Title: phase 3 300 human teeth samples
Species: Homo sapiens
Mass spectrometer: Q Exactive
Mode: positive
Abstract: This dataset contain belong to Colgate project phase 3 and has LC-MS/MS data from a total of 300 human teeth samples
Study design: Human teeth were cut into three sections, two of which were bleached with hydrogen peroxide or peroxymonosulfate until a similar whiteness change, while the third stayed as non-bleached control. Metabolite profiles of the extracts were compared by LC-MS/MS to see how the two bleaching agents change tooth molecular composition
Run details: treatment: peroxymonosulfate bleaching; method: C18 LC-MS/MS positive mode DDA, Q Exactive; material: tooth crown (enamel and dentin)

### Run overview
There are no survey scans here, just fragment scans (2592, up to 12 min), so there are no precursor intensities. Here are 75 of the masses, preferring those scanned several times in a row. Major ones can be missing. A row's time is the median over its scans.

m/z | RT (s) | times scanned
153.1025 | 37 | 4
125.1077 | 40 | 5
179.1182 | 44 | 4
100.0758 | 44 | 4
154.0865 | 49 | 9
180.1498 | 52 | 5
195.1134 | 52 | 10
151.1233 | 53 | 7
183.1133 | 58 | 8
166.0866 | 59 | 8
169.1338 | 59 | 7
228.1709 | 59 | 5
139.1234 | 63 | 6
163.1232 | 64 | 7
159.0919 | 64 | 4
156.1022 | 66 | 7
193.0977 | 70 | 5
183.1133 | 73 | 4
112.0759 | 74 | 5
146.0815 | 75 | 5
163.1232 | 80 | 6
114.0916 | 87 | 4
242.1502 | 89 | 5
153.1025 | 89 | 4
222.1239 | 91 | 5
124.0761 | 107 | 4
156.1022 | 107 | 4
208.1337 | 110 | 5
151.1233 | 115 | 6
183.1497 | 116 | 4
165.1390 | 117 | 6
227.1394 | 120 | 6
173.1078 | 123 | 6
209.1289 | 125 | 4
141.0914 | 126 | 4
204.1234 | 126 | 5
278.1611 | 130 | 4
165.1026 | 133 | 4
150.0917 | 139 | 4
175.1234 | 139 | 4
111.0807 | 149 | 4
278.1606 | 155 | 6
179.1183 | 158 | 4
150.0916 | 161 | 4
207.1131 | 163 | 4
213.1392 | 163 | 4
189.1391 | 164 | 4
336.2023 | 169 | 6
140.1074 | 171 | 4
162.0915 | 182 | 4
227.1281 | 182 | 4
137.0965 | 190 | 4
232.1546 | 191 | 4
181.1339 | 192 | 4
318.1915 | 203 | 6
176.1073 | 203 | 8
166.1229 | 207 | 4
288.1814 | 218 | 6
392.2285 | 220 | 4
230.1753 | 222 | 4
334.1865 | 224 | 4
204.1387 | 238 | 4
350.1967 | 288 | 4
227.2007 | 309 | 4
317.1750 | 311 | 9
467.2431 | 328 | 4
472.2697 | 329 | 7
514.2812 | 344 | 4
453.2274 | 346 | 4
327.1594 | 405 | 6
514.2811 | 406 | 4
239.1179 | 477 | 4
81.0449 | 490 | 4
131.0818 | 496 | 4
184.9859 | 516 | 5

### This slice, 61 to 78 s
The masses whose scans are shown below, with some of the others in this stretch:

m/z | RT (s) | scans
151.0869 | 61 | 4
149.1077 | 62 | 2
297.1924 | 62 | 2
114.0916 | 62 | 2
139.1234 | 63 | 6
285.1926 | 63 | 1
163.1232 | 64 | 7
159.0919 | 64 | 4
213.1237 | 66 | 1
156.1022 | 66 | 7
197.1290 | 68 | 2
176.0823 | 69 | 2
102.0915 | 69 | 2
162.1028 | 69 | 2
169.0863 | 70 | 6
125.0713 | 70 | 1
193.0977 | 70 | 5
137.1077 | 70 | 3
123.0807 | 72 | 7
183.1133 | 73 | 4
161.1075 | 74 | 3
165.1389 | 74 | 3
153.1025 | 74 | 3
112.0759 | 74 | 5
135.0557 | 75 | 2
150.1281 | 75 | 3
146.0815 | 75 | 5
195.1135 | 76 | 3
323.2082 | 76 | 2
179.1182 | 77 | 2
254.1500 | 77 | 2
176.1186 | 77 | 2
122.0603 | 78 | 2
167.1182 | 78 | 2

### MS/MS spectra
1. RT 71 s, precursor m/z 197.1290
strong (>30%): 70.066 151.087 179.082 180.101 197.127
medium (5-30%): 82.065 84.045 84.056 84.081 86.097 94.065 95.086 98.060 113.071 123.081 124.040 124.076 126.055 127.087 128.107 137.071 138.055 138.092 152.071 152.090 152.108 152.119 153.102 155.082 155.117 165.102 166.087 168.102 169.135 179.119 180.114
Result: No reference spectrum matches. No formula scored well. Neutral losses: H2O to 179.119, CH5N to 166.087, CH3NO to 152.108, C2H6O to 151.087. By mass alone: 165.102 C9H13N2O+, 155.082 C7H11N2O2+, 153.102 C8H13N2O+, 152.119 C8H14N3+, 152.108 C9H14NO+, 152.071 C8H10NO2+, 151.087 C8H11N2O+, 138.055 C7H8NO2+, 137.071 C7H9N2O+, 128.107 C7H14NO+, 127.087 C6H11N2O+, 126.055 C6H8NO2+, 124.076 C7H10NO+, 124.040 C6H6NO2+, 123.081 C8H11O+, 113.071 C5H9N2O+, 98.060 C5H8NO+, 95.086 C7H11+, 94.065 C6H8N+, 86.097 C5H12N+, 84.081 C5H10N+, 84.045 C4H6NO+, 82.065 C5H8N+, 70.066 C4H8N+.

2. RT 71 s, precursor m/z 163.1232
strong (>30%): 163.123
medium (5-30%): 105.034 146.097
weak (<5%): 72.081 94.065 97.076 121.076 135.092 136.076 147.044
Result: Best ion formula, uncertain: C10H15N2+.

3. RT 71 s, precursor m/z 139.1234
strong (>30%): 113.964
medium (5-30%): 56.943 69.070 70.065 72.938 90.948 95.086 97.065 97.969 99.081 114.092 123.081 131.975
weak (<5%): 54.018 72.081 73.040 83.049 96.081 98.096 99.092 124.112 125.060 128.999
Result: Ion formula C8H15N2+; adduct and structure open. This scan alone may not settle the call. Some main peaks are unassigned, so the spectrum may be mixed.

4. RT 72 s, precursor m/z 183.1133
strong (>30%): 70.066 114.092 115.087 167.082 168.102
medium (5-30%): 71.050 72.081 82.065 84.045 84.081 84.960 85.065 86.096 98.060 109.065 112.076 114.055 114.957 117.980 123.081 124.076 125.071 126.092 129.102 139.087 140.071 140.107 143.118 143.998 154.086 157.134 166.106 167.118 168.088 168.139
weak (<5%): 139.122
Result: Best ion formula, uncertain: C9H15N2O2+.
Peak formulas, by exact mass: 70.066: C4H8N+; 71.050: C4H7O+; 72.081: C4H10N+; 82.065: C5H8N+; 84.045: C4H6NO+ (C5H9NO lost); 84.081: C5H10N+ (C4H5NO2 lost); 85.065: C5H9O+ (C4H6N2O lost); 86.096: C5H12N+ (C4H3NO2 lost); 98.060: C5H8NO+ (C4H7NO lost); 109.065: C7H9O+ (C2H6N2O lost); 112.076: C6H10NO+ (C3H5NO lost); 114.055: C5H8NO2+ (C4H7N lost); 114.092: C6H12NO+ (C3H3NO lost); 115.087: C5H11N2O+ (C4H4O lost); 123.081: C8H11O+ (CH4N2O lost); 124.076: C7H10NO+ (C2H5NO lost); 125.071: C6H9N2O+ (C3H6O lost); 126.092: C7H12NO+ (C2H3NO lost); 129.102: C6H13N2O+ (C3H2O lost); 139.087: C7H11N2O+ (C2H4O lost); 139.122: C8H15N2+ (CO2 lost); 140.071: C7H10NO2+ (C2H5N lost); 140.107: C8H14NO+ (HNCO lost); 154.086: C8H12NO2+ (CH3N lost); 167.082: C8H11N2O2+ (CH4 lost)

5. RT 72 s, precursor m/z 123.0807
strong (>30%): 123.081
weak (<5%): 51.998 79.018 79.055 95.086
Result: Ion C8H11O+, likely [M+H]+ of C8H10O; structure open.
Structure candidates for C8H10O [M+H]+, most likely first: 2-[(1R,2S,5R)-2-bicyclo[3.1.0]hex-3-enyl]acetaldehyde, O=CCC1C=CC2CC12 (5%); 2-methylcyclohexa-1,4-diene-1-carbaldehyde, CC1=C(C=O)CC=CC1 (4%); 2-cyclohex-2-en-1-ylideneacetaldehyde, O=CC=C1C=CCCC1 (4%); none of these (87%)
Peak formulas, by exact mass: 79.018: C5H3O+ (C3H8 lost); 79.055: C6H7+ (C2H4O lost); 95.086: C7H11+ (CO lost); 123.081: C8H11O+ precursor

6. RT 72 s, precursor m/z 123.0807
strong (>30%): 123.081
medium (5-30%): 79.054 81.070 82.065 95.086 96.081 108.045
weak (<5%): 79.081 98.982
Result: Ion C8H11O+, likely [M+H]+ of C8H10O; structure open.

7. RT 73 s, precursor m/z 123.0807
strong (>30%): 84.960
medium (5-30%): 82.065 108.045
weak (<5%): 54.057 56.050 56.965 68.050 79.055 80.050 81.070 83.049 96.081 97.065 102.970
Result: Best ion formula, uncertain: C8H11O+. This scan alone may not settle the call. Some main peaks are unassigned, so the spectrum may be mixed.

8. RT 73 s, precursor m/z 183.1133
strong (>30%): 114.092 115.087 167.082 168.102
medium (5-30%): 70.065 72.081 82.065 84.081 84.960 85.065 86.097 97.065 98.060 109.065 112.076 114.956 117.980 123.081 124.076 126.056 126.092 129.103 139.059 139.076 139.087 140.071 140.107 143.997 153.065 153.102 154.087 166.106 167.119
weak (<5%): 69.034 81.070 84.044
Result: Best ion formula, uncertain: C9H15N2O2+.
Peak formulas, by exact mass: 69.034: C4H5O+; 70.065: C4H8N+; 72.081: C4H10N+; 81.070: C6H9+; 82.065: C5H8N+; 84.044: C4H6NO+ (C5H9NO lost); 84.081: C5H10N+ (C4H5NO2 lost); 85.065: C5H9O+ (C4H6N2O lost); 86.097: C5H12N+ (C4H3NO2 lost); 97.065: C6H9O+ (C3H6N2O lost); 98.060: C5H8NO+ (C4H7NO lost); 109.065: C7H9O+ (C2H6N2O lost); 112.076: C6H10NO+ (C3H5NO lost); 114.092: C6H12NO+ (C3H3NO lost); 115.087: C5H11N2O+ (C4H4O lost); 123.081: C8H11O+ (CH4N2O lost); 124.076: C7H10NO+ (C2H5NO lost); 126.056: C6H8NO2+ (C3H7N lost); 126.092: C7H12NO+ (C2H3NO lost); 129.103: C6H13N2O+ (C3H2O lost); 139.076: C8H11O2+ (CH4N2 lost); 139.087: C7H11N2O+ (C2H4O lost); 140.071: C7H10NO2+ (C2H5N lost); 140.107: C8H14NO+ (HNCO lost); 153.065: C7H9N2O2+ (C2H6 lost); 153.102: C8H13N2O+ (CH2O lost); 154.087: C8H12NO2+ (CH3N lost); 167.082: C8H11N2O2+ (CH4 lost)

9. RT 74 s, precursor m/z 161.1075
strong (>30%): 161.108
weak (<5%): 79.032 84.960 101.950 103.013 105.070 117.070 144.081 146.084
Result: Ion C10H13N2+, likely [M+H]+ of C10H12N2; structure open.
Structure candidates for C10H12N2 [M+H]+, most likely first: 4,6,7-trimethyl-7,7a-dihydrocyclopenta[d]pyrimidine, CC1=C=C2C(C)=NC=NC2C1C (15%); 2-(6-methylidenecyclohexa-2,4-dien-1-ylidene)imidazolidine, C=c1ccccc1=C1NCCN1 (9%); Tryptamine, NCCc1c[nH]c2ccccc12 (8%); none of these (68%)
Peak formulas, by exact mass: 105.070: C8H9+ (C2H4N2 lost); 117.070: C9H9+ (CH4N2 lost); 144.081: C10H10N+ (NH3 lost); 146.084: C9H10N2+•; 161.108: C10H13N2+ precursor

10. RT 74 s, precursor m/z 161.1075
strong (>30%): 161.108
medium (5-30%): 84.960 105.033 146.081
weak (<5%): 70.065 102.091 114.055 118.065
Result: Best ion formula, uncertain: C10H13N2+. This scan alone may not settle the call.

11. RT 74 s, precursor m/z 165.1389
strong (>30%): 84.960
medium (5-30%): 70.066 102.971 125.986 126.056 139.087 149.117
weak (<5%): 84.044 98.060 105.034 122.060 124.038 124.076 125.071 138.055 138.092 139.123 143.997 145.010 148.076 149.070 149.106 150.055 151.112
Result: Ion formula C10H17N2+; adduct and structure open. This scan alone may not settle the call. Some main peaks are unassigned, so the spectrum may be mixed.

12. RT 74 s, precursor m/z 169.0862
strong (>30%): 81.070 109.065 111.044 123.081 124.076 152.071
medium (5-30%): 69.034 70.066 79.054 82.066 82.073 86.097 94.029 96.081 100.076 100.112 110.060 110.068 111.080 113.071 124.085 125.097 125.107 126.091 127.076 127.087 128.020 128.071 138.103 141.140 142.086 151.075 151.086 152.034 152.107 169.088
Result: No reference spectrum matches. No formula scored well. Neutral losses: C2H2O to 127.076, CO2 to 125.097, CH2O2 to 123.081, C2H4O2 to 109.065. By mass alone: 128.071 C6H10NO2+, 127.087 C6H11N2O+, 127.076 C7H11O2+, 125.097 C8H13O+, 124.076 C7H10NO+, 123.081 C8H11O+, 113.071 C5H9N2O+, 111.044 C6H7O2+, 110.060 C6H8NO+, 109.065 C7H9O+, 100.076 C5H10NO+, 96.081 C6H10N+, 94.029 C5H4NO+, 81.070 C6H9+, 79.054 C6H7+, 69.034 C4H5O+.

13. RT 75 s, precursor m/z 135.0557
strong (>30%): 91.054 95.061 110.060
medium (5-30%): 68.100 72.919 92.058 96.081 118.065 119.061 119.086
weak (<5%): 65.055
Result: Ion formula C7H7N2O+; adduct and structure open. This scan alone may not settle the call. Some main peaks are unassigned, so the spectrum may be mixed.

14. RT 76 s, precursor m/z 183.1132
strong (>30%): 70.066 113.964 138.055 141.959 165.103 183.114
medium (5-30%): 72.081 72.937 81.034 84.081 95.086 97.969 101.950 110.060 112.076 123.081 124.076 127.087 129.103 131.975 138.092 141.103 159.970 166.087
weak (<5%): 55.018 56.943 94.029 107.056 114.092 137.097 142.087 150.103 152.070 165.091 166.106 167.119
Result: Ion formula C9H15N2O2+; adduct and structure open. This scan alone may not settle the call.
Peak formulas, by exact mass: 70.066: C4H8N+; 72.081: C4H10N+; 81.034: C5H5O+; 84.081: C5H10N+ (C4H5NO2 lost); 95.086: C7H11+ (C2H4N2O2 lost); 110.060: C6H8NO+ (C3H7NO lost); 112.076: C6H10NO+ (C3H5NO lost); 123.081: C8H11O+ (CH4N2O lost); 124.076: C7H10NO+ (C2H5NO lost); 127.087: C6H11N2O+ (C3H4O lost); 129.103: C6H13N2O+ (C3H2O lost); 138.055: C7H8NO2+ (C2H7N lost); 138.092: C8H12NO+ (CH3NO lost); 141.103: C7H13N2O+ (C2H2O lost); 152.070: C8H10NO2+ (CH5N lost); 165.103: C9H13N2O+ (H2O lost); 166.087: C9H12NO2+ (NH3 lost); 183.114: C9H15N2O2+ precursor

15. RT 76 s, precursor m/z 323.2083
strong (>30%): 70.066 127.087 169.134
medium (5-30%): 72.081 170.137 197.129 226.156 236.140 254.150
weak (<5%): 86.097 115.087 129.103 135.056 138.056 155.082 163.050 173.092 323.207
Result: Ion C16H27N4O3+, likely [M+H]+ of C16H26N4O3; structure open.
Peak formulas, by exact mass: 70.066: C4H8N+; 72.081: C4H10N+; 127.087: C6H11N2O+; 163.050: C8H7N2O2+; 169.134: C9H17N2O+; 173.092: C7H13N2O3+; 197.129: C10H17N2O2+; 226.156: C11H20N3O2+ (C5H7NO lost); 236.140: C12H18N3O2+ (C4H9NO lost); 254.150: C12H20N3O3+ (C4H7N lost); 323.207: C16H27N4O3+ precursor

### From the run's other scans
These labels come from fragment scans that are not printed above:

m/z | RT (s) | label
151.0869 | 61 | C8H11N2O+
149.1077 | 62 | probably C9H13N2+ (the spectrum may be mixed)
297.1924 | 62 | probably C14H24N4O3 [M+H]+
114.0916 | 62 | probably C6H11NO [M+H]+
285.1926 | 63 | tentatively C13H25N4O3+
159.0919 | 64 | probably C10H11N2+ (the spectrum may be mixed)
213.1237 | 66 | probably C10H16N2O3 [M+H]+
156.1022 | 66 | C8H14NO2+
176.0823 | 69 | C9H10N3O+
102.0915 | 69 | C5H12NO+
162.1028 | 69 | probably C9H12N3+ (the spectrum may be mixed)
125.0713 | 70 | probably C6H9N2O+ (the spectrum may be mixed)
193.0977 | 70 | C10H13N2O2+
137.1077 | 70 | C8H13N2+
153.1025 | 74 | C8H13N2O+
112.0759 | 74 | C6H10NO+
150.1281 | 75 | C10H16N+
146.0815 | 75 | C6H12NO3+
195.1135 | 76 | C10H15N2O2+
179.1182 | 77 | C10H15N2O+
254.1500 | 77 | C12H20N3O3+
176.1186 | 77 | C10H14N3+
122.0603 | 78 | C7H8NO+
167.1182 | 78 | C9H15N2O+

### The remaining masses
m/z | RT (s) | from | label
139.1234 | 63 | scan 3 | probably C8H15N2+ (the spectrum may be mixed)
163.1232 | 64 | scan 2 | tentatively C10H15N2+
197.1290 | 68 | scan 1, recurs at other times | not assigned (perhaps background, or a peak's tail)
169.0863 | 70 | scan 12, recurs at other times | not assigned (perhaps background, or a peak's tail)
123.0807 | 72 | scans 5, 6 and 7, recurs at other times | probably C8H10O [M+H]+ (perhaps background, or a peak's tail)
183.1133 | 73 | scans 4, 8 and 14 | tentatively C9H15N2O2+
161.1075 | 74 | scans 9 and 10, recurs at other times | probably C10H12N2 [M+H]+ (perhaps background, or a peak's tail)
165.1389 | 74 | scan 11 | probably C10H17N2+ (the spectrum may be mixed)
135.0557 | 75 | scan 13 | probably C7H7N2O+ (the spectrum may be mixed)
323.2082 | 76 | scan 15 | probably C16H26N4O3 [M+H]+